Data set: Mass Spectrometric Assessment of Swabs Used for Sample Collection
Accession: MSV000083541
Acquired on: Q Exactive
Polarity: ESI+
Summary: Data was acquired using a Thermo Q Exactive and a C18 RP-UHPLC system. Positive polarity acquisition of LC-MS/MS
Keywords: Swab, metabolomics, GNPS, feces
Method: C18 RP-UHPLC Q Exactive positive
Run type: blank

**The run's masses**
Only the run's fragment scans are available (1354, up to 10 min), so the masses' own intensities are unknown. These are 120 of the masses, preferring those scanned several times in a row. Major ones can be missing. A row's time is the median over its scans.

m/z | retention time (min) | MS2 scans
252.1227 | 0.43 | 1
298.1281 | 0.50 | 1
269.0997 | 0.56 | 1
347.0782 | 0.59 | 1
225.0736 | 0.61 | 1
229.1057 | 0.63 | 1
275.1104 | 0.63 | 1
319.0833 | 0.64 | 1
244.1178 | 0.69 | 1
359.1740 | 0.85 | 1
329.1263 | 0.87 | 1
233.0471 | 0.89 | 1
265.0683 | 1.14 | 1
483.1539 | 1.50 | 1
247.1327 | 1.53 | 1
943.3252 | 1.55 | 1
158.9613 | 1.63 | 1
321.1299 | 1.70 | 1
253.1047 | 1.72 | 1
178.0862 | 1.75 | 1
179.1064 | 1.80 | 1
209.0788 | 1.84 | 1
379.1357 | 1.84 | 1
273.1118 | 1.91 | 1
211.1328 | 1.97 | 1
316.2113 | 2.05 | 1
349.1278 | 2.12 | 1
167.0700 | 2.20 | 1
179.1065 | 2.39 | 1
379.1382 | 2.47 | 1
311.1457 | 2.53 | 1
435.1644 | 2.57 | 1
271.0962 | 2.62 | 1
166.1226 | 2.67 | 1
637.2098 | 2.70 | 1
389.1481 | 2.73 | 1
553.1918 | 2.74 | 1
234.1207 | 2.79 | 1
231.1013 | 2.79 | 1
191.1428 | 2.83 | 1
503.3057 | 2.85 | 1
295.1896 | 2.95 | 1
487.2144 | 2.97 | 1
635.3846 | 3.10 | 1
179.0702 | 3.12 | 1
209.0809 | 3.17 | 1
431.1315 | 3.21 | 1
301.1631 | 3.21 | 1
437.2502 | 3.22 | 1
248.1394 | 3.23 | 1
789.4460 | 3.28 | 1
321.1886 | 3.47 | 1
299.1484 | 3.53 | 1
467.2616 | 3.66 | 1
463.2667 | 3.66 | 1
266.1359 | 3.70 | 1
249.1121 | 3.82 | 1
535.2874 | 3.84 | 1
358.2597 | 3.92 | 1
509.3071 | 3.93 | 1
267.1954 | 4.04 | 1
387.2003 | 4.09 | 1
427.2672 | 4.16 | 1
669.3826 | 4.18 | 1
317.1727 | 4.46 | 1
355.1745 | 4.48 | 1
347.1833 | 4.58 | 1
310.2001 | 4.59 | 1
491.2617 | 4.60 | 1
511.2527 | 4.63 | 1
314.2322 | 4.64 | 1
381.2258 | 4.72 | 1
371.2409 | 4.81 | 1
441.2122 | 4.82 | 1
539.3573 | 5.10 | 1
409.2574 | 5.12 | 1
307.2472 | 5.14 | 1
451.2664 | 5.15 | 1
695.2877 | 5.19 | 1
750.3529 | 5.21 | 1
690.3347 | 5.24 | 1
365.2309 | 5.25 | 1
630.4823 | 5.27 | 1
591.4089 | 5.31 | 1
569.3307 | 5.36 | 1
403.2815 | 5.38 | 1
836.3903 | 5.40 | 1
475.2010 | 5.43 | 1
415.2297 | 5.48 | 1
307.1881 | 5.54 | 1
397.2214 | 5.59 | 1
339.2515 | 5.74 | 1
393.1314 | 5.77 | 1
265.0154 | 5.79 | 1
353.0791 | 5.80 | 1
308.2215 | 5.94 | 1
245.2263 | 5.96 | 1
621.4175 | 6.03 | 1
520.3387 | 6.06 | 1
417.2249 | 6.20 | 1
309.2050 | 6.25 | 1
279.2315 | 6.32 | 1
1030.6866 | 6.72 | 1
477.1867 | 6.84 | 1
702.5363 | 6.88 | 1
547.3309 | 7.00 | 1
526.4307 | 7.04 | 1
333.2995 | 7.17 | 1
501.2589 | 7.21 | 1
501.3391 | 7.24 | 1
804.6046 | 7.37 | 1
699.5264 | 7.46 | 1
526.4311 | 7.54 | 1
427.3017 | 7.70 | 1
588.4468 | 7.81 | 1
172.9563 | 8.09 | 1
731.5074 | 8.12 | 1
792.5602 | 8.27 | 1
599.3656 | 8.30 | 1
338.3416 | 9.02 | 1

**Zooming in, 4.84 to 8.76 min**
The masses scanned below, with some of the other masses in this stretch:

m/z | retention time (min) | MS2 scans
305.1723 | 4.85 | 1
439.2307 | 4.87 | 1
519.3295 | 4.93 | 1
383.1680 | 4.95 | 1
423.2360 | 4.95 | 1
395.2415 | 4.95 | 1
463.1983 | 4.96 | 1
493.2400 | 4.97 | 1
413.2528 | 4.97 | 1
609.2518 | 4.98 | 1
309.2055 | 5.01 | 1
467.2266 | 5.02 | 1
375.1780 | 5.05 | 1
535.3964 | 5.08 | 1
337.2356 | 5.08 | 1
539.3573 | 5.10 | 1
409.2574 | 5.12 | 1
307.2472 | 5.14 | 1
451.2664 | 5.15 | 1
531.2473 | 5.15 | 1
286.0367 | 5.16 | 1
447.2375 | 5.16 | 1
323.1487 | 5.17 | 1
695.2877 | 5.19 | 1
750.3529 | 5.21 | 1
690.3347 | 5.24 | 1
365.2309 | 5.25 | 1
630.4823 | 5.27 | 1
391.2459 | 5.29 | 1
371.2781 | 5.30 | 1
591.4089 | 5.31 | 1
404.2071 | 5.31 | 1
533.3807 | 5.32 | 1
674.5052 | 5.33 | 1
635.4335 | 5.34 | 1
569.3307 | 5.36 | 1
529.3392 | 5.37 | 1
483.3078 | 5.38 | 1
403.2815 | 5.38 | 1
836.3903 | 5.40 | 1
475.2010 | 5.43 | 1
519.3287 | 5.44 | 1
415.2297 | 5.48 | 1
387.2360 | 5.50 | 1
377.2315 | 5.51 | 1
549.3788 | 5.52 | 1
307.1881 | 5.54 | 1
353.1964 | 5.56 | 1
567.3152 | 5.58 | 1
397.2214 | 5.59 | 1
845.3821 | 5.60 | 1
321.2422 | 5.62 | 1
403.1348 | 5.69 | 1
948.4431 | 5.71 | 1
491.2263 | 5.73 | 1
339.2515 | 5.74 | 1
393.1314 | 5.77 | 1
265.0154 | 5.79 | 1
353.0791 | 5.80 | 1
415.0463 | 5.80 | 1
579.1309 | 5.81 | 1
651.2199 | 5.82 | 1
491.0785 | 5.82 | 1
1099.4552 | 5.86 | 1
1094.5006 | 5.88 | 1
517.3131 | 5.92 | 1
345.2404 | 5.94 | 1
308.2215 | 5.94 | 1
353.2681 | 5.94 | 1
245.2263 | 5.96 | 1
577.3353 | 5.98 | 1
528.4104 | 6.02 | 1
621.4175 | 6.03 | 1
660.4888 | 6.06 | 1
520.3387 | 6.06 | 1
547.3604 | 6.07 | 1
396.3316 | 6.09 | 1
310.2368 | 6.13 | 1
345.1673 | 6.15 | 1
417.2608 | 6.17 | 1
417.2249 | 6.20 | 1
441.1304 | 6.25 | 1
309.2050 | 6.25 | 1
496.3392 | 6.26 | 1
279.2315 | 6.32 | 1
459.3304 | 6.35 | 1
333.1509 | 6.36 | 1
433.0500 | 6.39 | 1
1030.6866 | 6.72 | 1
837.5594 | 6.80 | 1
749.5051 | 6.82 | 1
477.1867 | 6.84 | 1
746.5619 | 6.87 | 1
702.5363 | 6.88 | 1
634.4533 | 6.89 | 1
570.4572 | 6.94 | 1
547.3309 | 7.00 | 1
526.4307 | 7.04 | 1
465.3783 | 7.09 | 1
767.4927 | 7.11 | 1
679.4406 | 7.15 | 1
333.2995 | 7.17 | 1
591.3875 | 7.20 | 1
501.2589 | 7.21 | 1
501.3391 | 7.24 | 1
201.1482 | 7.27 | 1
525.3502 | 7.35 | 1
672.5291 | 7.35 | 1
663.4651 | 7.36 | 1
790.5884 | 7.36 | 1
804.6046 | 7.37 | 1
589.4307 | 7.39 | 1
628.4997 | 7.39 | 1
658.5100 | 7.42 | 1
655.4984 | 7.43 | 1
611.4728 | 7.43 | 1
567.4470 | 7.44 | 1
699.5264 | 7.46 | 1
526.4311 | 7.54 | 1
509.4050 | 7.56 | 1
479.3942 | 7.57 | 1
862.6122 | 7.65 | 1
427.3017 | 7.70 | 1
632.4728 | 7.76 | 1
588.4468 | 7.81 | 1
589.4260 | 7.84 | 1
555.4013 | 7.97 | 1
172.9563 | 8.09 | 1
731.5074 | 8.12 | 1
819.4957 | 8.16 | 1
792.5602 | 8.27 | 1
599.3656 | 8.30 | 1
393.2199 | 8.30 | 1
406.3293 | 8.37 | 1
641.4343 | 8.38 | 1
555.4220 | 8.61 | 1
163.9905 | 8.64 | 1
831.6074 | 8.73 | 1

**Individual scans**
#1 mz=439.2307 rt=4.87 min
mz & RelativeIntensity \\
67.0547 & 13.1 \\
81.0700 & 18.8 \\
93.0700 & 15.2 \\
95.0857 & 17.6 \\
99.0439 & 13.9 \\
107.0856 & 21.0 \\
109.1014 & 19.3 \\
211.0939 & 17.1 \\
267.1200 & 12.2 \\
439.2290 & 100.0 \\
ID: Small ions: 109.1014 C8H13+, 107.0856 C8H11+, 99.0439 C5H7O2+, 95.0857 C7H11+, 93.0700 C7H9+, 81.0700 C6H9+, 67.0547 C5H7+.

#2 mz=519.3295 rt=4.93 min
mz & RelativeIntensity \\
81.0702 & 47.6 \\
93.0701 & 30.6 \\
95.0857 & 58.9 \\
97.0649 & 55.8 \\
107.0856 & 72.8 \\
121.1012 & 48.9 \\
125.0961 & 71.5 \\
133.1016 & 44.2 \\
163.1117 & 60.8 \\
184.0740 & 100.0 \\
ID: Small ions: 163.1117 C11H15O+, 133.1016 C10H13+, 125.0961 C8H13O+, 121.1012 C9H13+, 107.0856 C8H11+, 97.0649 C6H9O+, 95.0857 C7H11+, 93.0701 C7H9+, 81.0702 C6H9+.

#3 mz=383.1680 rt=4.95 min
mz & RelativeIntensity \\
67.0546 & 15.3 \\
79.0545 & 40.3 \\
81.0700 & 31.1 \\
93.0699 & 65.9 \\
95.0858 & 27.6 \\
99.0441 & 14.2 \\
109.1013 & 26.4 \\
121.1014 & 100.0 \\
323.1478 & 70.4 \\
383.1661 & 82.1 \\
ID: Mass differences fit C2H4O2 to 323.1478. Small ions: 121.1014 C9H13+, 109.1013 C8H13+, 99.0441 C5H7O2+, 95.0858 C7H11+, 93.0699 C7H9+, 81.0700 C6H9+, 79.0545 C6H7+, 67.0546 C5H7+. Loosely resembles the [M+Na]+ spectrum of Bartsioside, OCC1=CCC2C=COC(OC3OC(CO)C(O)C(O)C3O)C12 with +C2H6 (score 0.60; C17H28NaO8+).

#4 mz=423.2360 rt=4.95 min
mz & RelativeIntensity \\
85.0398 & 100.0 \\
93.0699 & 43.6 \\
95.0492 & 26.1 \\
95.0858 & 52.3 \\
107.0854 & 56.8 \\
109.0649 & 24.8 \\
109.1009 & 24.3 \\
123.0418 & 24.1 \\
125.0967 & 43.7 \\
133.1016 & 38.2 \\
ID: Small ions: 133.1016 C10H13+, 125.0967 C8H13O+, 109.1009 C8H13+, 109.0649 C7H9O+, 107.0854 C8H11+, 95.0858 C7H11+, 95.0492 C6H7O+, 93.0699 C7H9+, 85.0398 C3H5N2O+.

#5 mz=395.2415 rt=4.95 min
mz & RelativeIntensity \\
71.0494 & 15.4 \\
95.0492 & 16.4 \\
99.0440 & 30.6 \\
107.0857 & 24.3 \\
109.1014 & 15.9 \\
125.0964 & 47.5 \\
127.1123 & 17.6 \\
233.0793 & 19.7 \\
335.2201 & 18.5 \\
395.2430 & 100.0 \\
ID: Mass differences fit C2H4O2 to 335.2201. Small ions: 127.1123 C8H15O+, 125.0964 C8H13O+, 109.1014 C8H13+, 107.0857 C8H11+, 99.0440 C5H7O2+, 95.0492 C6H7O+, 71.0494 C4H7O+. Ranked ion formulas (unconfirmed): C22H35O6+ 0.23. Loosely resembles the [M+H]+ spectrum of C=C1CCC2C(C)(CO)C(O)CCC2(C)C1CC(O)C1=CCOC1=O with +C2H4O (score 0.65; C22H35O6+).

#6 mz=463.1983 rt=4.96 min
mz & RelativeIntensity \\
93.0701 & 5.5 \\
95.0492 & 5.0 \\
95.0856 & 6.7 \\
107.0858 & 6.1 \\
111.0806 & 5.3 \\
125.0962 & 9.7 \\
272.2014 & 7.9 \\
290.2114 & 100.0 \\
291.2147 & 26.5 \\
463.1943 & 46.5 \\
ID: Small ions: 125.0962 C8H13O+, 111.0806 C7H11O+, 107.0858 C8H11+, 95.0856 C7H11+, 93.0701 C7H9+.

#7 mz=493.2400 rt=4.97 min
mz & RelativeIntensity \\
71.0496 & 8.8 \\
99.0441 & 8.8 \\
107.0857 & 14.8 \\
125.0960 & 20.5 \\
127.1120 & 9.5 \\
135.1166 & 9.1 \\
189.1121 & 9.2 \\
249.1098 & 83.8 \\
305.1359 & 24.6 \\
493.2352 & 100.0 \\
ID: Small ions: 135.1166 C10H15+, 127.1120 C8H15O+, 125.0960 C8H13O+, 107.0857 C8H11+, 99.0441 C5H7O2+, 71.0496 C4H7O+. Ranked ion formulas (unconfirmed): C24H38NaO9+ 0.31.

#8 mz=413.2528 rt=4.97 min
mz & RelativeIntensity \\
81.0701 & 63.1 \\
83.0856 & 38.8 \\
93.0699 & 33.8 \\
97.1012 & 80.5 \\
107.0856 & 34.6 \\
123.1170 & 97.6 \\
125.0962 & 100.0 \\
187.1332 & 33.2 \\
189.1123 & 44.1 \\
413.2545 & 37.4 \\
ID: Best ion formula, uncertain: C22H37O7+. Confidence 0.56.
Peak formulas, by exact mass:
81.0701: C6H9+
83.0856: C6H11+
93.0699: C7H9+
97.1012: C7H13+
107.0856: C8H11+
123.1170: C9H15+
125.0962: C8H13O+
187.1332: C10H19O3+
189.1123: C9H17O4+
413.2545: C22H37O7+ precursor

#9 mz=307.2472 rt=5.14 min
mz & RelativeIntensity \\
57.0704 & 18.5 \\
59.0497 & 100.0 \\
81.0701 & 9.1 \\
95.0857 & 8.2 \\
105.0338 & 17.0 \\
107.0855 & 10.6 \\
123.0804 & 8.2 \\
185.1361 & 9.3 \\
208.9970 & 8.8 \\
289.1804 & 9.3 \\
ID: C16H35O5+; most likely C16H34O5 as [M+H]+. No structure assigned. Confidence 0.70.
Peak formulas, by exact mass:
57.0704: C4H9+
59.0497: C3H7O+
81.0701: C6H9+
95.0857: C7H11+
107.0855: C8H11+
123.0804: C8H11O+
Structure candidates for C16H34O5 [M+H]+, most likely first:
3-[3-[3-(3-butoxypropoxy)propoxy]propoxy]propan-1-ol, CCCCOCCCOCCCOCCCOCCCO 5%
2-[2-[2-(2-butan-2-yloxypropoxy)propoxy]propoxy]propan-1-ol, CCC(C)OC(C)COC(C)COC(C)COC(C)CO 4%
2-[2-[2-(2-butoxypropoxy)propoxy]propoxy]propan-1-ol, CCCCOC(C)COC(C)COC(C)COC(C)CO 4%
none of these 87%

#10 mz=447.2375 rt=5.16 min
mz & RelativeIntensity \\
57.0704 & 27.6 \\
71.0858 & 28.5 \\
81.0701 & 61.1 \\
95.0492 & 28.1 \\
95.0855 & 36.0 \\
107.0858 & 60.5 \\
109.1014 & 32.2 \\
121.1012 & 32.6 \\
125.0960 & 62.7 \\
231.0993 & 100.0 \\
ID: C25H35O7+; most likely C25H34O7 as [M+H]+. No structure assigned. Confidence 0.89.
Peak formulas, by exact mass:
57.0704: C4H9+
71.0858: C5H11+
81.0701: C6H9+
95.0492: C6H7O+
95.0855: C7H11+
107.0858: C8H11+
109.1014: C8H13+
121.1012: C9H13+
125.0960: C8H13O+
Structure candidates for C25H34O7 [M+H]+, most likely first:
Atranone B, COC1=C(C(C)C)C2CC=C(C)C3OC(C)(O)C4C(=O)OC(=C(C)CCC2(C)OC1=O)C34 43%
none of these 57%

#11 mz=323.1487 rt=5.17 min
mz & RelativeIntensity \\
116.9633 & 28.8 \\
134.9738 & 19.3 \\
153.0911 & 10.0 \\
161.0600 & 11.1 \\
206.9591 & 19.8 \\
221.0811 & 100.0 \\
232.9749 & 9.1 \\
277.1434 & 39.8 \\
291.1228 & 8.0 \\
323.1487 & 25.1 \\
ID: C17H23O6+; most likely C17H22O6 as [M+H]+. No structure assigned. Confidence 0.71.
Peak formulas, by exact mass:
153.0911: C9H13O2+ (loss of C8H10O4)
161.0600: C10H9O2+ (loss of C7H14O4)
221.0811: C12H13O4+ (loss of C5H10O2)
277.1434: C16H21O4+ (loss of CH2O2)
291.1228: C16H19O5+ (loss of CH4O)
323.1487: C17H23O6+ precursor

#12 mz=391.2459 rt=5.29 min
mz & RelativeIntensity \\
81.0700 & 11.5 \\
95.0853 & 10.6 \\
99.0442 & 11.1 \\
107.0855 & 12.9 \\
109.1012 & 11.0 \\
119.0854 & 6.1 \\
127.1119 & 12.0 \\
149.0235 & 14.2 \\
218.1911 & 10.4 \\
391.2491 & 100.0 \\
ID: Small ions: 127.1119 C8H15O+, 119.0854 C9H11+, 109.1012 C8H13+, 107.0855 C8H11+, 99.0442 C5H7O2+, 95.0853 C7H11+, 81.0700 C6H9+. Ranked ion formulas (unconfirmed): C21H36NaO5+ 0.09.

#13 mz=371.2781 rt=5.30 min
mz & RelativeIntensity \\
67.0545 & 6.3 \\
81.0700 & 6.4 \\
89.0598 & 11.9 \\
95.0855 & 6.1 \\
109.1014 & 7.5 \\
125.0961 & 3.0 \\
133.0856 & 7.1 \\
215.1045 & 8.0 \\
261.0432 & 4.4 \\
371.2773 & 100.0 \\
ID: Best ion formula, uncertain: C21H39O5+. Another ion of the same compound would help confirm this. Confidence 0.65.
Peak formulas, by exact mass:
67.0545: C5H7+
81.0700: C6H9+
95.0855: C7H11+
109.1014: C8H13+
125.0961: C8H13O+
371.2773: C21H39O5+ precursor

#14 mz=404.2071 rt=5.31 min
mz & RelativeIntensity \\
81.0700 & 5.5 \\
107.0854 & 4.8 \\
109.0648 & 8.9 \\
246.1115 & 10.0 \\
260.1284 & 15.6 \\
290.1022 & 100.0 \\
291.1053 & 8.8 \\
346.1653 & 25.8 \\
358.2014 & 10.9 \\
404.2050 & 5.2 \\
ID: Mass differences fit CH2O2 to 358.2014. Ranked ion formulas (unconfirmed): C22H30NO6+ 0.90. Top candidate: [M+H]+ of C22H29NO6. If C22H30NO6+: assigned product ions: 358.2014 C21H28NO4+, 346.1653 C19H24NO5+, 290.1022 C15H16NO5+, 260.1284 C15H18NO3+, 109.0648 C7H9O+, 107.0854 C8H11+, 81.0700 C6H9+.

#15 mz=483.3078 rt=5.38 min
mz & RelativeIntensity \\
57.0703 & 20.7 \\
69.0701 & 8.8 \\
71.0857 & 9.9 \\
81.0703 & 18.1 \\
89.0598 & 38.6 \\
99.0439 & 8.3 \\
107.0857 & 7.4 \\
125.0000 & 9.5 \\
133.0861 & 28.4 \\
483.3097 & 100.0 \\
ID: Best ion formula, uncertain: C28H44NaO5+. Another ion of the same compound would help confirm this. Confidence 0.81.
Peak formulas, by exact mass:
57.0703: C4H9+
69.0701: C5H9+
71.0857: C5H11+
81.0703: C6H9+
99.0439: C5H7O2+
107.0857: C8H11+
483.3097: C28H44NaO5+ precursor

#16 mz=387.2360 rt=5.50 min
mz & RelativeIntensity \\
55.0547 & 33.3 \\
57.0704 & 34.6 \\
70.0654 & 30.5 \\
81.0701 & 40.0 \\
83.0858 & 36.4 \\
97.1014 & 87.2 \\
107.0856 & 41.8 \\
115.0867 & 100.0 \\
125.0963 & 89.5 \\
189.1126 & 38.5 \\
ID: Small ions: 125.0963 C8H13O+, 115.0867 C5H11N2O+, 107.0856 C8H11+, 97.1014 C7H13+, 83.0858 C6H11+, 81.0701 C6H9+, 70.0654 C4H8N+, 57.0704 C4H9+, 55.0547 C4H7+. Often a marker: 70.0654 (proline immonium); isomers are possible.

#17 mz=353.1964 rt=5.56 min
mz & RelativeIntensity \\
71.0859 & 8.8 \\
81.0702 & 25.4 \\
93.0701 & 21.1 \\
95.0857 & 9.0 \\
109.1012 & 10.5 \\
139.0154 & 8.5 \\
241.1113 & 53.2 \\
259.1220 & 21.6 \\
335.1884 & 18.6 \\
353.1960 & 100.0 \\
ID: Small ions: 109.1012 C8H13+, 95.0857 C7H11+, 93.0701 C7H9+, 81.0702 C6H9+, 71.0859 C5H11+.

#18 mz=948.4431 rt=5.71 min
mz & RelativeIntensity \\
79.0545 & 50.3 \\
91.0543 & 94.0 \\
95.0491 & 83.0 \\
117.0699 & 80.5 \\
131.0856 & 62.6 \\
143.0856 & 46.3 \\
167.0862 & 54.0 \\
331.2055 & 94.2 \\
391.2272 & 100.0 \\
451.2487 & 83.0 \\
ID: Small ions: 167.0862 C13H11+, 143.0856 C11H11+, 131.0856 C10H11+, 117.0699 C9H9+, 95.0491 C6H7O+, 91.0543 C7H7+, 79.0545 C6H7+. Often a marker: 91.0543 (benzyl or tropylium); isomers are possible.

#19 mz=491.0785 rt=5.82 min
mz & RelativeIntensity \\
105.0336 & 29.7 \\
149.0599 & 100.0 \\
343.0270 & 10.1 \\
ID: Ranked ion formulas (unconfirmed): C18H23N2O10S2+ 0.30.

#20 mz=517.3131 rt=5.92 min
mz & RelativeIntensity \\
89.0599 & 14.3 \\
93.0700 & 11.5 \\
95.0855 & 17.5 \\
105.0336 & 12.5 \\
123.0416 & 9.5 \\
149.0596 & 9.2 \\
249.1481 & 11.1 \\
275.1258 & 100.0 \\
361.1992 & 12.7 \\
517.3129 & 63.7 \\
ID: Ranked ion formulas (unconfirmed): C28H46NaO7+ 0.58. Top candidate: [M+Na]+ of C28H46O7. If C28H46NaO7+: peaks explained: 361.1992 C19H30NaO5+, 275.1258 C14H20NaO4+, 249.1481 C15H21O3+, 149.0596 C9H9O2+, 123.0416 C5H8NaO2+, 105.0336 C7H5O+, 95.0855 C7H11+, 93.0700 C7H9+.

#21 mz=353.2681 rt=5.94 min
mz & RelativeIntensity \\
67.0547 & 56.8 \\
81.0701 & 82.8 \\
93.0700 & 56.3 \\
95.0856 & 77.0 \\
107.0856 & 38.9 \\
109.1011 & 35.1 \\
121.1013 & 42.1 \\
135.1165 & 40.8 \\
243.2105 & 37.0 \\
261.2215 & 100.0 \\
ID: Tentatively the lipid MG 18:3 (C21H36O4, [M+H]+). Confidence 0.57.
Peak formulas, by exact mass:
67.0547: C5H7+
81.0701: C6H9+
93.0700: C7H9+
95.0856: C7H11+
107.0856: C8H11+
109.1011: C8H13+
121.1013: C9H13+
135.1165: C10H15+
243.2105: C18H27+
261.2215: C18H29O+ (loss of C3H8O3)

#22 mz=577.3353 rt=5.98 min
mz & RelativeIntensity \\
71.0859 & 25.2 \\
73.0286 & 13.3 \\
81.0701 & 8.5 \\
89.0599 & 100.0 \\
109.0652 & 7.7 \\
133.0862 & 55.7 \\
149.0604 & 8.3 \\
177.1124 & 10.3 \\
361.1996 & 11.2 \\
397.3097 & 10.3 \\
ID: Best ion formula, uncertain: C28H45N6O7+. This spectrum alone may not be enough to confirm it. Confidence 0.59.
Peak formulas, by exact mass:
71.0859: C5H11+
73.0286: C3H5O2+
81.0701: C6H9+
109.0652: C7H9O+
149.0604: C9H9O2+
Structure candidates for C28H44N6O7 [M+H]+, most likely first:
CC(N)C(=O)N1CCCC1C(=O)N1CCCC1C(=O)NC(C(=O)N1CCCC1C(=O)N1CCCC1C(=O)O)C(C)C (in silico) 10%
none of these 90%

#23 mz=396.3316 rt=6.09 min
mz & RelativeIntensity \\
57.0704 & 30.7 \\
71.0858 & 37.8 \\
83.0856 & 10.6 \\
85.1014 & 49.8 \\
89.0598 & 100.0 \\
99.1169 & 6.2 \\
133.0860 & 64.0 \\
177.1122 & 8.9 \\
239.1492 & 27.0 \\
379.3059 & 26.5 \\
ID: [M+NH4]+ of C20H42O6; a weak lead is 2-[2-[2-[2-(2-decoxyethoxy)ethoxy]ethoxy]ethoxy]ethanol, CCCCCCCCCCOCCOCCOCCOCCOCCO or something close to it. Confidence 0.53. Likely class: Organooxygen compounds.
Peak formulas, by exact mass:
57.0704: C4H9+
71.0858: C5H11+
83.0856: C6H11+
85.1014: C6H13+
89.0598: C4H9O2+
99.1169: C7H15+
133.0860: C6H13O3+
177.1122: C8H17O4+
239.1492: C10H23O6+ (loss of C10H23N)
379.3059: C20H43O6+ (loss of NH3)

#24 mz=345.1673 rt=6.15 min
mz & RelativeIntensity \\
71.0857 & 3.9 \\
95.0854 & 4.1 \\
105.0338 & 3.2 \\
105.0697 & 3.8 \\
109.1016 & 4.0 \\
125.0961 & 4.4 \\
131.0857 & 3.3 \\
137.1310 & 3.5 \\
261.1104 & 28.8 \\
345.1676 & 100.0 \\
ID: C18H26NaO5+; most likely C18H26O5 as [M+Na]+. No structure assigned. Confidence 0.84.
Peak formulas, by exact mass:
71.0857: C5H11+
95.0854: C7H11+
105.0338: C7H5O+
105.0697: C8H9+
109.1016: C8H13+
125.0961: C8H13O+
131.0857: C10H11+
261.1104: C13H18NaO4+ (loss of C5H8O)
345.1676: C18H26NaO5+ precursor

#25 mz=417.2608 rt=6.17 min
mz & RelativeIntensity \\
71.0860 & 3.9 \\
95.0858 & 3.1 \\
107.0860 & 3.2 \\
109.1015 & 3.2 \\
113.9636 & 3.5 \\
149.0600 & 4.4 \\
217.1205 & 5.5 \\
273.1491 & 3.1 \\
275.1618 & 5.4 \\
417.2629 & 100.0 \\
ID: Elutes with scan 23, and the two masses fit one molecule, C20H42O6, as [M+NH4]+ there and [M+K]+ here. The ion is then C20H42KO6+.
Peak formulas, by exact mass:
71.0860: C5H11+
95.0858: C7H11+
107.0860: C8H11+
109.1015: C8H13+
417.2629: C20H42KO6+ precursor

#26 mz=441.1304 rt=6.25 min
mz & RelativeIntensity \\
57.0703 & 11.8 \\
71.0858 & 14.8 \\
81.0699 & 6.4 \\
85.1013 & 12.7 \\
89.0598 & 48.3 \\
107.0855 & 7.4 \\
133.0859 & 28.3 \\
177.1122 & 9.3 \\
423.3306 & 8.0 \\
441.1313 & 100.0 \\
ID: Small ions: 133.0859 C6H13O3+, 107.0855 C8H11+, 89.0598 C4H9O2+, 85.1013 C6H13+, 81.0699 C6H9+, 71.0858 C5H11+, 57.0703 C4H9+. Often a marker: 133.0859 (polyethylene glycol unit), 89.0598 (polyethylene glycol unit); isomers are possible. Ranked ion formulas (unconfirmed): C25H22NaO6+ 0.21.

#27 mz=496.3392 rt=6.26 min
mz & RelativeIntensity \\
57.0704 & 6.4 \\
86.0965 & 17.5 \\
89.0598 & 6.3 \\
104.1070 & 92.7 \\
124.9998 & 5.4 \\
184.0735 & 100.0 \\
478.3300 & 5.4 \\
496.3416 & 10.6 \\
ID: Lipid: LPC 16:0 (C24H50NO7P, [M+H]+). The spectrum gives chain length, not branching or attachment site.
Peak formulas, by exact mass:
57.0704: C4H9+
86.0965: C5H12N+
104.1070: C5H14NO+
124.9998: C2H6O4P+
184.0735: C5H15NO4P+
478.3300: C24H49NO6P+ (loss of H2O)
496.3416: C24H51NO7P+ precursor

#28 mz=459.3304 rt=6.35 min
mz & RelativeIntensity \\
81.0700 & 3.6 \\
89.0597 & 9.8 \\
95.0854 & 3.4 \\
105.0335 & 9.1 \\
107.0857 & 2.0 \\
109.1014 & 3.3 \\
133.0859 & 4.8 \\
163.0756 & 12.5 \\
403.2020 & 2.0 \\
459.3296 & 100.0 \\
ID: Best ion formula, uncertain: C23H48NaO7+. Another ion of the same compound would help confirm this. Confidence 0.50.
Peak formulas, by exact mass:
81.0700: C6H9+
89.0597: C4H9O2+
95.0854: C7H11+
105.0335: C7H5O+
107.0857: C8H11+
109.1014: C8H13+
133.0859: C6H13O3+
163.0756: C10H11O2+
459.3296: C23H48NaO7+ precursor

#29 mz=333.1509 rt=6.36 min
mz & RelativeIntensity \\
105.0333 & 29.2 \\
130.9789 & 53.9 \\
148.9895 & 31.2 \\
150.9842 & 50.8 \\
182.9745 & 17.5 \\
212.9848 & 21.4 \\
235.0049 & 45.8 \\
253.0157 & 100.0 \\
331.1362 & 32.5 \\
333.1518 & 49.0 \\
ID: Likely iron adduct ion: FeC18H29O2+. Confidence 0.61.

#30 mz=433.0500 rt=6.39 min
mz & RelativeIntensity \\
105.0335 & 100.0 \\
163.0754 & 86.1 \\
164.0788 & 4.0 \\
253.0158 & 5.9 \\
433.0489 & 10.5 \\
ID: Ranked ion formulas (unconfirmed): C20H18O7PS+ 0.57. Top candidate: [M+H]+ of C20H17O7PS. If C20H18O7PS+: peaks explained: 163.0754 C10H11O2+, 105.0335 C7H5O+.

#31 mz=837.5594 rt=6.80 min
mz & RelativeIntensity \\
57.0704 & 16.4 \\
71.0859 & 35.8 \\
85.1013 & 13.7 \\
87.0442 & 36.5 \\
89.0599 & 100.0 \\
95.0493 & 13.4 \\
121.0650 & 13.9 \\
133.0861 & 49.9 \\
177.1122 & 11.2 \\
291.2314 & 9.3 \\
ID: [M+H]+ of C43H80O15; a weak lead is CCCCCCCCCc1ccc(OCCOCCOCCOCCOCCOCCOCCOCCOCCOCCOCCOCCOCCOCCO)cc1 or something close to it. Confidence 0.51. Likely class: Phenol ethers.
Peak formulas, by exact mass:
57.0704: C4H9+
71.0859: C5H11+
85.1013: C6H13+
87.0442: C4H7O2+
89.0599: C4H9O2+
95.0493: C6H7O+
121.0650: C8H9O+
133.0861: C6H13O3+
177.1122: C8H17O4+
291.2314: C19H31O2+
Structure candidates for C43H80O15 [M+H]+, most likely first:
CCCCCCCCCc1ccc(OCCOCCOCCOCCOCCOCCOCCOCCOCCOCCOCCOCCOCCOCCO)cc1 42%
CCC(C)CCC(CC)c1ccc(OCCOCCOCCOCCOCCOCCOCCOCCOCCOCCOCCOCCOCCOCCO)cc1 3%
none of these 55%

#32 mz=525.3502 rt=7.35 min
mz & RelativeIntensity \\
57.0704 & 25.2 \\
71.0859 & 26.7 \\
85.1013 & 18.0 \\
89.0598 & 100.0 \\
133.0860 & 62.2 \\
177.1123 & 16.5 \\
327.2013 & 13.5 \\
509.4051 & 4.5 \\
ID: Small ions: 133.0860 C6H13O3+, 89.0598 C4H9O2+, 85.1013 C6H13+, 71.0859 C5H11+, 57.0704 C4H9+. Often a marker: 133.0860 (polyethylene glycol unit), 89.0598 (polyethylene glycol unit); isomers are possible. Ranked ion formulas (unconfirmed): C26H50N2NaO7+ 0.22.

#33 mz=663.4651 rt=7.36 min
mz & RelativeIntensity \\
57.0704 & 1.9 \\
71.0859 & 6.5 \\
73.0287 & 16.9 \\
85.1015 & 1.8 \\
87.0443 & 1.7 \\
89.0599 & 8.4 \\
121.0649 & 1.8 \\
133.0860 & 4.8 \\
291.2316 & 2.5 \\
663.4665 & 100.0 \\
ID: [M+Na]+ of C33H68O11; a weak lead is C13-Alcohol-10-ethoxylate, CCCCCCCCCCCCCOCCOCCOCCOCCOCCOCCOCCOCCOCCOCCO or something close to it. Confidence 0.52. Likely class: Organooxygen compounds. Another ion of the same compound would help confirm this.
Peak formulas, by exact mass:
57.0704: C4H9+
71.0859: C5H11+
73.0287: C3H5O2+
85.1015: C6H13+
87.0443: C4H7O2+
89.0599: C4H9O2+
121.0649: C8H9O+
133.0860: C6H13O3+
291.2316: C19H31O2+
663.4665: C33H68NaO11+ precursor

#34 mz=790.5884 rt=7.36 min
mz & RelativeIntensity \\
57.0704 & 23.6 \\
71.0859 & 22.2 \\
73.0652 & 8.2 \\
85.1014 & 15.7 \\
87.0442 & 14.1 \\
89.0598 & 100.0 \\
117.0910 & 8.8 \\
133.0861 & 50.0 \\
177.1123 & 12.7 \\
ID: C39H84NO14+; most likely C39H80O14 as [M+NH4]+. No structure assigned. Confidence 0.90. Likely class: Organooxygen compounds.
Peak formulas, by exact mass:
57.0704: C4H9+
71.0859: C5H11+
73.0652: C4H9O+
85.1014: C6H13+
87.0442: C4H7O2+
89.0598: C4H9O2+
117.0910: C6H13O2+
133.0861: C6H13O3+
177.1123: C8H17O4+
Structure candidates for C39H80O14 [M+NH4]+, most likely first:
CCCCCCCCCCCCCOCCOCCOCCOCCOCCOCCOCCOCCOCCOCCOCCOCCOCCO 26%
CC(C)CCCCCCCCCCOCCOCCOCCOCCOCCOCCOCCOCCOCCOCCOCCOCCOCCO 5%
none of these 69%

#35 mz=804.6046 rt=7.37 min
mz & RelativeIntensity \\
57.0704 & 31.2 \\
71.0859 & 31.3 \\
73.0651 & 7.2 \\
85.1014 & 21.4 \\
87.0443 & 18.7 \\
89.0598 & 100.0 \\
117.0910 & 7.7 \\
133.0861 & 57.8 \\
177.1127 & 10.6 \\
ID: [M+NH4]+ of C40H82O14; a weak lead is CCCCCCCCCCCCCCOCCOCCOCCOCCOCCOCCOCCOCCOCCOCCOCCOCCOCCO or something close to it. Confidence 0.52. Likely class: Organooxygen compounds.
Peak formulas, by exact mass:
57.0704: C4H9+
71.0859: C5H11+
73.0651: C4H9O+
85.1014: C6H13+
87.0443: C4H7O2+
89.0598: C4H9O2+
117.0910: C6H13O2+
133.0861: C6H13O3+
177.1127: C8H17O4+

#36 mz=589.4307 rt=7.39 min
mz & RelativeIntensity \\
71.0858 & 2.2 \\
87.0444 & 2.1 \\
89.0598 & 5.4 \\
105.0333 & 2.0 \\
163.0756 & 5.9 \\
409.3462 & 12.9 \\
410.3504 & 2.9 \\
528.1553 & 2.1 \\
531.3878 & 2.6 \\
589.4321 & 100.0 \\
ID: C30H62NaO9+; most likely C30H62O9 as [M+Na]+. No structure assigned. Another ion of the same compound would help confirm this. Confidence 0.71.
Peak formulas, by exact mass:
71.0858: C5H11+
87.0444: C4H7O2+
89.0598: C4H9O2+
105.0333: C7H5O+
163.0756: C10H11O2+
589.4321: C30H62NaO9+ precursor

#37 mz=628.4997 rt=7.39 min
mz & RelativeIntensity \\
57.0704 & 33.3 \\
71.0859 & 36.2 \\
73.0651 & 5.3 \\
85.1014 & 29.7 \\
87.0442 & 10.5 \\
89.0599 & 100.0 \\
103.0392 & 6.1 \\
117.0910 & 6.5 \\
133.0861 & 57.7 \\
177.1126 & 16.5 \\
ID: C32H70NO10+; most likely C32H66O10 as [M+NH4]+. No structure assigned. Confidence 0.98. Likely class: Organooxygen compounds.
Peak formulas, by exact mass:
57.0704: C4H9+
71.0859: C5H11+
73.0651: C4H9O+
85.1014: C6H13+
87.0442: C4H7O2+
89.0599: C4H9O2+
103.0392: C4H7O3+
117.0910: C6H13O2+
133.0861: C6H13O3+
177.1126: C8H17O4+

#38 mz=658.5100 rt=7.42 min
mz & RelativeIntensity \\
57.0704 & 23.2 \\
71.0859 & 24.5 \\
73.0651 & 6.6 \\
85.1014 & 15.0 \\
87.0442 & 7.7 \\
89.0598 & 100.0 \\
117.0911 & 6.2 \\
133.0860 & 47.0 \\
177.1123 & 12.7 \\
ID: Comes out with scan 33, and the two masses fit one molecule, C33H68O11, as [M+Na]+ there and [M+NH4]+ here. [M+NH4]+ of C33H68O11; a weak lead is C13-Alcohol-10-ethoxylate, CCCCCCCCCCCCCOCCOCCOCCOCCOCCOCCOCCOCCOCCOCCO or something close to it. Confidence 0.53.
Peak formulas, by exact mass:
57.0704: C4H9+
71.0859: C5H11+
73.0651: C4H9O+
85.1014: C6H13+
87.0442: C4H7O2+
89.0598: C4H9O2+
117.0911: C6H13O2+
133.0860: C6H13O3+
177.1123: C8H17O4+
Structure candidates for C33H68O11 [M+NH4]+, most likely first:
C13-Alcohol-10-ethoxylate, CCCCCCCCCCCCCOCCOCCOCCOCCOCCOCCOCCOCCOCCOCCO 38%
CC(C)CCCCCCCCCCOCCOCCOCCOCCOCCOCCOCCOCCOCCOCCO 4%
none of these 58%

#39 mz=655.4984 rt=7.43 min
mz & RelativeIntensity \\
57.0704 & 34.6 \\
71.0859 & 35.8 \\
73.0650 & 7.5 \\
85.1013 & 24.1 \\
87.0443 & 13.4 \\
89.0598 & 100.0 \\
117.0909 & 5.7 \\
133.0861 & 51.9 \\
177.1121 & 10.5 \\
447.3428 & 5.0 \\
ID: [M+H]+ of C34H70O11; a weak lead is CCCCCCCCCCCCCCOCCOCCOCCOCCOCCOCCOCCOCCOCCOCCO or something close to it. Confidence 0.68. Likely class: Organooxygen compounds.
Peak formulas, by exact mass:
57.0704: C4H9+
71.0859: C5H11+
73.0650: C4H9O+
85.1013: C6H13+
87.0443: C4H7O2+
89.0598: C4H9O2+
117.0909: C6H13O2+
133.0861: C6H13O3+
177.1121: C8H17O4+

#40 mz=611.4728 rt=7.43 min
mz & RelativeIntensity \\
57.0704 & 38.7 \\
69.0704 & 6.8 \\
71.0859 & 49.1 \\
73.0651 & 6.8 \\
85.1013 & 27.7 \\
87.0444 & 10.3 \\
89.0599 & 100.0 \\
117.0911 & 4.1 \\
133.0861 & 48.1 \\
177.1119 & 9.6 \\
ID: Appears at about the same time as scan 37, and together they fit one molecule, C32H66O10, as [M+NH4]+ there and [M+H]+ here. [M+H]+ of C32H66O10; a weak lead is CCCCCCCCCCCCCCOCCOCCOCCOCCOCCOCCOCCOCCOCCO or something close to it. Confidence 0.56. Likely class: Organooxygen compounds.
Peak formulas, by exact mass:
57.0704: C4H9+
69.0704: C5H9+
71.0859: C5H11+
73.0651: C4H9O+
85.1013: C6H13+
87.0444: C4H7O2+
89.0599: C4H9O2+
117.0911: C6H13O2+
133.0861: C6H13O3+
177.1119: C8H17O4+

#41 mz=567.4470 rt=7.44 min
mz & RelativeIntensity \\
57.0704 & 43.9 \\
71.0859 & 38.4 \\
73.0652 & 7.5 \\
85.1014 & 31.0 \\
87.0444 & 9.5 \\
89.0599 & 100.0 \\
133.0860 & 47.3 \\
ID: Appears at about the same time as scan 36, and the two masses fit one molecule, C30H62O9, as [M+Na]+ there and [M+H]+ here. [M+H]+ of C30H62O9; a weak lead is CCCCCCCCCCCCCCOCCOCCOCCOCCOCCOCCOCCOCCO or something close to it. Confidence 0.52. Likely class: Organooxygen compounds.
Peak formulas, by exact mass:
57.0704: C4H9+
71.0859: C5H11+
73.0652: C4H9O+
85.1014: C6H13+
87.0444: C4H7O2+
89.0599: C4H9O2+
133.0860: C6H13O3+

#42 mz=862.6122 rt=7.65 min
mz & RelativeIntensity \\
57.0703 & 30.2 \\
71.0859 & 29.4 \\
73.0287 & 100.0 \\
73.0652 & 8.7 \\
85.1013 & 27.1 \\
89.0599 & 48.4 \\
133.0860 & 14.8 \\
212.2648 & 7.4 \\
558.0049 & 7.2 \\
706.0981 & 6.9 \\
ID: Small ions: 133.0860 C6H13O3+, 89.0599 C4H9O2+, 85.1013 C6H13+, 73.0652 C4H9O+, 73.0287 C3H5O2+, 71.0859 C5H11+, 57.0703 C4H9+. Often a marker: 89.0599 (polyethylene glycol unit); isomers are possible.

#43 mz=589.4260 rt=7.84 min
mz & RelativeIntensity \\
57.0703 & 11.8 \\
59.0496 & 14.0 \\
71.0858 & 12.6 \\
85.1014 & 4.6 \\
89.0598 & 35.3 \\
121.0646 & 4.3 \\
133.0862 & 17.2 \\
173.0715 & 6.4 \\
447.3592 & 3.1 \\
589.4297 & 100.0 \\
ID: Small ions: 133.0862 C6H13O3+, 121.0646 C8H9O+, 89.0598 C4H9O2+, 85.1014 C6H13+, 71.0858 C5H11+, 59.0496 C3H7O+, 57.0703 C4H9+. Often a marker: 133.0862 (polyethylene glycol unit), 89.0598 (polyethylene glycol unit); isomers are possible.

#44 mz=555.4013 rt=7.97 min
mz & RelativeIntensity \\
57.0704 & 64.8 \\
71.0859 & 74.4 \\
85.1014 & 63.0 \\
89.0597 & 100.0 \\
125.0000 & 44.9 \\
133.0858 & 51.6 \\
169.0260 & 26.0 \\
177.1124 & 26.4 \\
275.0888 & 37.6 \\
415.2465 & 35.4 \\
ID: [M+H]+ of C28H59O8P; a weak lead is bis[2-(2-decoxyethoxy)ethyl] hydrogen phosphate, CCCCCCCCCCOCCOCCOP(=O)(O)OCCOCCOCCCCCCCCCC or something close to it. Confidence 0.51. Likely class: Organic phosphoric acids and derivatives.
Peak formulas, by exact mass:
57.0704: C4H9+
71.0859: C5H11+
85.1014: C6H13+
125.0000: C2H6O4P+
169.0260: C4H10O5P+
275.0888: C8H20O8P+
415.2465: C18H40O8P+ (loss of C10H20)
Structure candidates for C28H59O8P [M+H]+, most likely first:
bis[2-(2-decoxyethoxy)ethyl] hydrogen phosphate, CCCCCCCCCCOCCOCCOP(=O)(O)OCCOCCOCCCCCCCCCC 42%
CCCCCCCCCCCCCCCCCCCCOCCOCCOCCOCCOP(=O)(O)O 6%
none of these 52%

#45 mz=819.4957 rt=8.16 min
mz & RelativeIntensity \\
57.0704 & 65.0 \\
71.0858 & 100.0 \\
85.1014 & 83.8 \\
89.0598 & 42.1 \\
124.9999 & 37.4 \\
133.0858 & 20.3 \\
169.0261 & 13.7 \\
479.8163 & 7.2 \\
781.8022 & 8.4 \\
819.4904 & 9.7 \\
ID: Small ions: 133.0858 C6H13O3+, 89.0598 C4H9O2+, 85.1014 C6H13+, 71.0858 C5H11+, 57.0704 C4H9+. Often a marker: 133.0858 (polyethylene glycol unit), 89.0598 (polyethylene glycol unit); isomers are possible.

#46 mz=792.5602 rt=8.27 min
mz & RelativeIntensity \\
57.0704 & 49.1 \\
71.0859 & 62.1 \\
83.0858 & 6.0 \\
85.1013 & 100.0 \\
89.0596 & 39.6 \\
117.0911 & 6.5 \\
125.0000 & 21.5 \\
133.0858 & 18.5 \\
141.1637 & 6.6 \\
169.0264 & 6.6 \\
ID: Small ions: 141.1637 C10H21+, 133.0858 C6H13O3+, 117.0911 C6H13O2+, 89.0596 C4H9O2+, 85.1013 C6H13+, 83.0858 C6H11+, 71.0859 C5H11+, 57.0704 C4H9+. Often a marker: 133.0858 (polyethylene glycol unit), 89.0596 (polyethylene glycol unit); isomers are possible.

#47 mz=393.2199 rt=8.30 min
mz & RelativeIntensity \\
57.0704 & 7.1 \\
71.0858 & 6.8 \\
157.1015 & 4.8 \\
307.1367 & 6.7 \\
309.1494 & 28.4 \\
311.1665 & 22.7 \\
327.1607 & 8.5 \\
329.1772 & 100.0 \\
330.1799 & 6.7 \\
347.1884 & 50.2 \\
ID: Small ions: 71.0858 C5H11+, 57.0704 C4H9+.

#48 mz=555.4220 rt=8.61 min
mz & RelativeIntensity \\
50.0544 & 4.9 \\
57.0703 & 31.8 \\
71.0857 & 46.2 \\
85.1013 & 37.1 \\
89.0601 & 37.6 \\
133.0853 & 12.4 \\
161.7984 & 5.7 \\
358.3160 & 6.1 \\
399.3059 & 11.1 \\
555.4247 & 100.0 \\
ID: Small ions: 89.0601 C4H9O2+, 85.1013 C6H13+, 71.0857 C5H11+, 57.0703 C4H9+. Often a marker: 89.0601 (polyethylene glycol unit); isomers are possible. Ranked ion formulas (unconfirmed): C30H60NaO7+ 0.50.

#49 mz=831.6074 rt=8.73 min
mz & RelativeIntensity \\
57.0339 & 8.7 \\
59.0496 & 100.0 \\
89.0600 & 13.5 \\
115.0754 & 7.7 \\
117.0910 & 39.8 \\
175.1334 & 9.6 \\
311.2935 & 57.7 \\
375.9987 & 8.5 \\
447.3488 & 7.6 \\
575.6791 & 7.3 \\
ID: Likely CC(O)COC(C)COC(C)COC(C)COC(C)COC(C)COC(C)COC(C)COC(C)COC(C)COC(C)COC(C)COC(C)COC(C)CO (C42H86O15, [M+H]+). Confidence 0.75.
Peak formulas, by exact mass:
57.0339: C3H5O+
59.0496: C3H7O+
89.0600: C4H9O2+ (piece *COC(C)CO)
115.0754: C6H11O2+
117.0910: C6H13O2+
175.1334: C9H19O3+
311.2935: C20H39O2+
447.3488: C28H47O4+
Structure candidates for C42H86O15 [M+H]+, most likely first:
CC(O)COC(C)COC(C)COC(C)COC(C)COC(C)COC(C)COC(C)COC(C)COC(C)COC(C)COC(C)COC(C)COC(C)CO 75%
none of these 25%

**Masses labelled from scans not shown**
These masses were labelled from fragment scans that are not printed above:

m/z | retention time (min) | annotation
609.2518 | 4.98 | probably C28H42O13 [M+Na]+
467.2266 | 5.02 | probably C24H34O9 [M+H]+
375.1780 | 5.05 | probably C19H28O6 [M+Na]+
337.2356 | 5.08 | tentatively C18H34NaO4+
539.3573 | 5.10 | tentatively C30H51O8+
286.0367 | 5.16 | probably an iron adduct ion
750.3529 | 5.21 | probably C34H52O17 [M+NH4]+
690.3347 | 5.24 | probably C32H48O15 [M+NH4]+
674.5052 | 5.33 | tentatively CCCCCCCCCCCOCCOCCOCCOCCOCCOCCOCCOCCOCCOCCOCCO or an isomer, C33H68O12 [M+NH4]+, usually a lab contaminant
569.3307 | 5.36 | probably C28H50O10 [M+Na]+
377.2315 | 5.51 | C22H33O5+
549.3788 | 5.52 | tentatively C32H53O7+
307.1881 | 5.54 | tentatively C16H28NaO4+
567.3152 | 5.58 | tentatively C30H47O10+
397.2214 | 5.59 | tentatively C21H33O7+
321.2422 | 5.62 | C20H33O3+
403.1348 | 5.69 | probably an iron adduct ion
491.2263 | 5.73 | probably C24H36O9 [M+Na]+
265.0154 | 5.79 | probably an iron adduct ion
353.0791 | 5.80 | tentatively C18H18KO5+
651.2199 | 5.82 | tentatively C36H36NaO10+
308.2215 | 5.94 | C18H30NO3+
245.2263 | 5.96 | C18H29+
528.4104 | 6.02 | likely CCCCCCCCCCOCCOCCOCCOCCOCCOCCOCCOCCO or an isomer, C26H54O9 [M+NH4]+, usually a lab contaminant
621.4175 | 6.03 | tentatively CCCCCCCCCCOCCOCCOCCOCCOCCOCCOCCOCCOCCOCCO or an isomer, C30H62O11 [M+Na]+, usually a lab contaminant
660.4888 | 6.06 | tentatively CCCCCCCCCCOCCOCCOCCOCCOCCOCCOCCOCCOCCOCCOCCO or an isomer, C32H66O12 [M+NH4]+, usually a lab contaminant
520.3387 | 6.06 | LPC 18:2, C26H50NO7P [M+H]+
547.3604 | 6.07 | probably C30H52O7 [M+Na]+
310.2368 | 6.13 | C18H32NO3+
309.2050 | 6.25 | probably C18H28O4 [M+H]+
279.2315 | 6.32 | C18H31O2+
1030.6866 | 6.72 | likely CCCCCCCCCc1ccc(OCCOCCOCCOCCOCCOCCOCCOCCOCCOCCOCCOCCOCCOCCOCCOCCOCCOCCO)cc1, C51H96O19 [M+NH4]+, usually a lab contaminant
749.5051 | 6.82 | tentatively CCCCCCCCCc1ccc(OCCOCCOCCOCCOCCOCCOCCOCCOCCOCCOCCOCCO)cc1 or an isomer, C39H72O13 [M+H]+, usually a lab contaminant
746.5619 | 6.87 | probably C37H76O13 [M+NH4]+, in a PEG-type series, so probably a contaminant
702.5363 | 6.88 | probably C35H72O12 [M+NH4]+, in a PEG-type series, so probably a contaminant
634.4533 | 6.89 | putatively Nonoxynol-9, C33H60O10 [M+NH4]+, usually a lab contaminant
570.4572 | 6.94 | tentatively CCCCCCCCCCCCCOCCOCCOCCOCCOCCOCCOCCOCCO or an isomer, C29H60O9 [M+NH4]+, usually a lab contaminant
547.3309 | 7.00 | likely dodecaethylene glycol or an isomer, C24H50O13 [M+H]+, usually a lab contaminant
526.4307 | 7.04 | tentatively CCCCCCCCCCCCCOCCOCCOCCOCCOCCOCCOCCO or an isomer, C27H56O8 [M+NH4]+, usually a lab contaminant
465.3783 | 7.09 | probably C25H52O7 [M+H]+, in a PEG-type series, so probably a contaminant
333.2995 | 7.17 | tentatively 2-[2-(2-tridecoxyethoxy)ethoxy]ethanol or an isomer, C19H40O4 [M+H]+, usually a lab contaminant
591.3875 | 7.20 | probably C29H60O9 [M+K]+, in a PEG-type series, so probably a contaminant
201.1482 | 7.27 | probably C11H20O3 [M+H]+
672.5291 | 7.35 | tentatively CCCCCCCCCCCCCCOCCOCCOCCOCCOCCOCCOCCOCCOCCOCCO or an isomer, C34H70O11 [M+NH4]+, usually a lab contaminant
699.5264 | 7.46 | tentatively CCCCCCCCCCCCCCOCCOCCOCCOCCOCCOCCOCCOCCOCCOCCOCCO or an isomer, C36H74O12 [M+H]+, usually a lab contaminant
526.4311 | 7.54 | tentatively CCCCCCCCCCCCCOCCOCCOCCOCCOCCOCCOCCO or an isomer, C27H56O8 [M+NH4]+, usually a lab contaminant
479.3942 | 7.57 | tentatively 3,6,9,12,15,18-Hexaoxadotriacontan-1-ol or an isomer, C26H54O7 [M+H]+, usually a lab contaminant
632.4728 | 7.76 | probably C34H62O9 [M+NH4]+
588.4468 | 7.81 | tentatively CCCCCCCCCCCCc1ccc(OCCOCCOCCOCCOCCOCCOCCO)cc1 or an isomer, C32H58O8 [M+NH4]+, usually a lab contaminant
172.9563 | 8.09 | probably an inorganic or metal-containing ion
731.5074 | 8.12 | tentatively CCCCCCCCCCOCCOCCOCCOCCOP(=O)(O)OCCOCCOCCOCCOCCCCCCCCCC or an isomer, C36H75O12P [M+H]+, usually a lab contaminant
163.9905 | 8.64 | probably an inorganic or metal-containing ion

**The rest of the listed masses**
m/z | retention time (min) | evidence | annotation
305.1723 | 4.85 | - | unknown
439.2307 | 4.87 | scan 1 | unknown
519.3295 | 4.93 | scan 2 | unknown
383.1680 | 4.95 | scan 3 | unknown
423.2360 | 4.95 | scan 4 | unknown
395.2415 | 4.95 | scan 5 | unknown
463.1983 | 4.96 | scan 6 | unknown
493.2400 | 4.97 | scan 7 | unknown
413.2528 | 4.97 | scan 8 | tentatively C22H37O7+
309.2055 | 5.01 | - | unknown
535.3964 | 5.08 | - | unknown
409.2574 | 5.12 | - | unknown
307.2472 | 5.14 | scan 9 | probably C16H34O5 [M+H]+
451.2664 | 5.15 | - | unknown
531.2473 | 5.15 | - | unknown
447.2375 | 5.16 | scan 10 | probably C25H34O7 [M+H]+
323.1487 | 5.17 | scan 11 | probably C17H22O6 [M+H]+
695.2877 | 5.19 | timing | probably [M+Na]+ of the molecule that gives 690.3347 (C32H48O15)
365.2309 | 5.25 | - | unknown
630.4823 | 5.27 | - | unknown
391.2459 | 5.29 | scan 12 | unknown
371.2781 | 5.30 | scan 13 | tentatively C21H39O5+
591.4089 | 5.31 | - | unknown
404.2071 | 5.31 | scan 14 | unknown
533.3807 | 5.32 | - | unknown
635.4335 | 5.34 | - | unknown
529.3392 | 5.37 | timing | probably [M+H-H2O]+ of the molecule that gives 569.3307 (C28H50O10)
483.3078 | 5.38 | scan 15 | tentatively C28H44NaO5+
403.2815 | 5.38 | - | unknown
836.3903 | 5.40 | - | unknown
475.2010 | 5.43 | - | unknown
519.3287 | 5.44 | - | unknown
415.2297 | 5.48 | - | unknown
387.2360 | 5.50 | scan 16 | unknown
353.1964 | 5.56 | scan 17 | unknown
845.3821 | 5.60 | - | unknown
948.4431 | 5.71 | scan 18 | unknown
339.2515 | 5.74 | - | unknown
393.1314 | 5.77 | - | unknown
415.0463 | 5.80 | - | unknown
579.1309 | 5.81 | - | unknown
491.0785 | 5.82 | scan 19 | unknown
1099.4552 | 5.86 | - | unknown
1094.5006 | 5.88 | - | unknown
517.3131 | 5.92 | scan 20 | unknown
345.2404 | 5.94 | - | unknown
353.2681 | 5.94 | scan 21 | tentatively MG 18:3, C21H36O4 [M+H]+
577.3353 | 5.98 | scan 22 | tentatively C28H45N6O7+
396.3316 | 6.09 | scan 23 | tentatively 2-[2-[2-[2-(2-decoxyethoxy)ethoxy]ethoxy]ethoxy]ethanol or an isomer, C20H42O6 [M+NH4]+, usually a lab contaminant
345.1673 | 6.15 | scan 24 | probably C18H26O5 [M+Na]+
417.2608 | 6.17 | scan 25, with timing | probably [M+K]+ of the molecule that gives 396.3316 (C20H42O6), usually a lab contaminant
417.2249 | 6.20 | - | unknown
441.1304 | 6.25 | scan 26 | unknown
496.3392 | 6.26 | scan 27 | LPC 16:0, C24H50NO7P [M+H]+
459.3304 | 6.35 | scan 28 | tentatively C23H48NaO7+
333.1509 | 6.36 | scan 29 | probably an iron adduct ion
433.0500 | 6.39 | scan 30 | unknown
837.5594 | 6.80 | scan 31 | tentatively CCCCCCCCCc1ccc(OCCOCCOCCOCCOCCOCCOCCOCCOCCOCCOCCOCCOCCOCCO)cc1 or an isomer, C43H80O15 [M+H]+, usually a lab contaminant
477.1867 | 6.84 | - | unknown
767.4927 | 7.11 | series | probably a PEG-type polymer or detergent, one of a series with steps of C2H4O
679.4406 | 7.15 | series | probably a PEG-type polymer or detergent, one of a series with steps of C2H4O
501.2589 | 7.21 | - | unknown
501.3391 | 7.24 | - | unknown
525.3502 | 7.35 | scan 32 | unknown
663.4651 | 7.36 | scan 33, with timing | probably [M+Na]+ of the molecule that gives 658.5100 (tentatively C13-Alcohol-10-ethoxylate or an isomer), usually a lab contaminant
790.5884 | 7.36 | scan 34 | probably C39H80O14 [M+NH4]+
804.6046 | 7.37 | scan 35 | tentatively CCCCCCCCCCCCCCOCCOCCOCCOCCOCCOCCOCCOCCOCCOCCOCCOCCOCCO or an isomer, C40H82O14 [M+NH4]+, usually a lab contaminant
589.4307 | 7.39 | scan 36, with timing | probably [M+Na]+ of the molecule that gives 567.4470 (tentatively CCCCCCCCCCCCCCOCCOCCOCCOCCOCCOCCOCCOCCO or an isomer), usually a lab contaminant
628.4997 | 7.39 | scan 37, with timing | probably [M+NH4]+ of the molecule that gives 611.4728 (tentatively CCCCCCCCCCCCCCOCCOCCOCCOCCOCCOCCOCCOCCOCCO or an isomer), usually a lab contaminant
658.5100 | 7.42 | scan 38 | tentatively C13-Alcohol-10-ethoxylate or an isomer, C33H68O11 [M+NH4]+, usually a lab contaminant
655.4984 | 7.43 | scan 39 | tentatively CCCCCCCCCCCCCCOCCOCCOCCOCCOCCOCCOCCOCCOCCOCCO or an isomer, C34H70O11 [M+H]+, usually a lab contaminant
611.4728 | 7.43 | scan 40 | tentatively CCCCCCCCCCCCCCOCCOCCOCCOCCOCCOCCOCCOCCOCCO or an isomer, C32H66O10 [M+H]+, usually a lab contaminant
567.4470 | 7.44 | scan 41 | tentatively CCCCCCCCCCCCCCOCCOCCOCCOCCOCCOCCOCCOCCO or an isomer, C30H62O9 [M+H]+, usually a lab contaminant
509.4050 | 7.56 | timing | probably [M+H]+ of the molecule that gives 526.4311 (tentatively CCCCCCCCCCCCCOCCOCCOCCOCCOCCOCCOCCO or an isomer), usually a lab contaminant
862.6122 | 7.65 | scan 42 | unknown
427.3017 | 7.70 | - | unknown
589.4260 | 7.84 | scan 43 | unknown
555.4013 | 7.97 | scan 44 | tentatively bis[2-(2-decoxyethoxy)ethyl] hydrogen phosphate or an isomer, C28H59O8P [M+H]+
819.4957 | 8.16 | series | probably a PEG-type polymer or detergent, one of a series with steps of C2H4O
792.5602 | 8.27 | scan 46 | unknown
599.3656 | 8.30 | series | probably a PEG-type polymer or detergent, one of a series with steps of C2H4O
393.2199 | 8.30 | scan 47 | unknown
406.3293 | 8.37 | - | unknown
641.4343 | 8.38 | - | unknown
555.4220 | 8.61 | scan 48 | unknown
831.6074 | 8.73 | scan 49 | likely CC(O)COC(C)COC(C)COC(C)COC(C)COC(C)COC(C)COC(C)COC(C)COC(C)COC(C)COC(C)COC(C)COC(C)CO, C42H86O15 [M+H]+, usually a lab contaminant

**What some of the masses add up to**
- At 5.24 min, 2 masses probably come from one molecule, C32H48O15: 690.3347 [M+NH4]+ and 695.2877 [M+Na]+.
- At 5.36 min, 2 masses probably come from one molecule, C28H50O10: 569.3307 [M+Na]+ and 529.3392 [M+H-H2O]+.
- At 6.09 min, 2 masses probably come from one molecule, tentatively 2-[2-[2-[2-(2-decoxyethoxy)ethoxy]ethoxy]ethoxy]ethanol or an isomer (C20H42O6), usually a lab contaminant: 396.3316 [M+NH4]+ and 417.2608 [M+K]+.
- At 7.42 min, 2 masses probably come from one molecule, tentatively C13-Alcohol-10-ethoxylate or an isomer (C33H68O11), usually a lab contaminant: 658.5100 [M+NH4]+ and 663.4651 [M+Na]+.
- At 7.43 min, 2 masses probably come from one molecule, tentatively CCCCCCCCCCCCCCOCCOCCOCCOCCOCCOCCOCCOCCOCCO or an isomer (C32H66O10), usually a lab contaminant: 611.4728 [M+H]+ and 628.4997 [M+NH4]+.
- At 7.44 min, 2 masses probably come from one molecule, tentatively CCCCCCCCCCCCCCOCCOCCOCCOCCOCCOCCOCCOCCO or an isomer (C30H62O9), usually a lab contaminant: 567.4470 [M+H]+ and 589.4307 [M+Na]+.
- At 7.54 min, 2 masses probably come from one molecule, tentatively CCCCCCCCCCCCCOCCOCCOCCOCCOCCOCCOCCO or an isomer (C27H56O8), usually a lab contaminant: 526.4311 [M+NH4]+ and 509.4050 [M+H]+.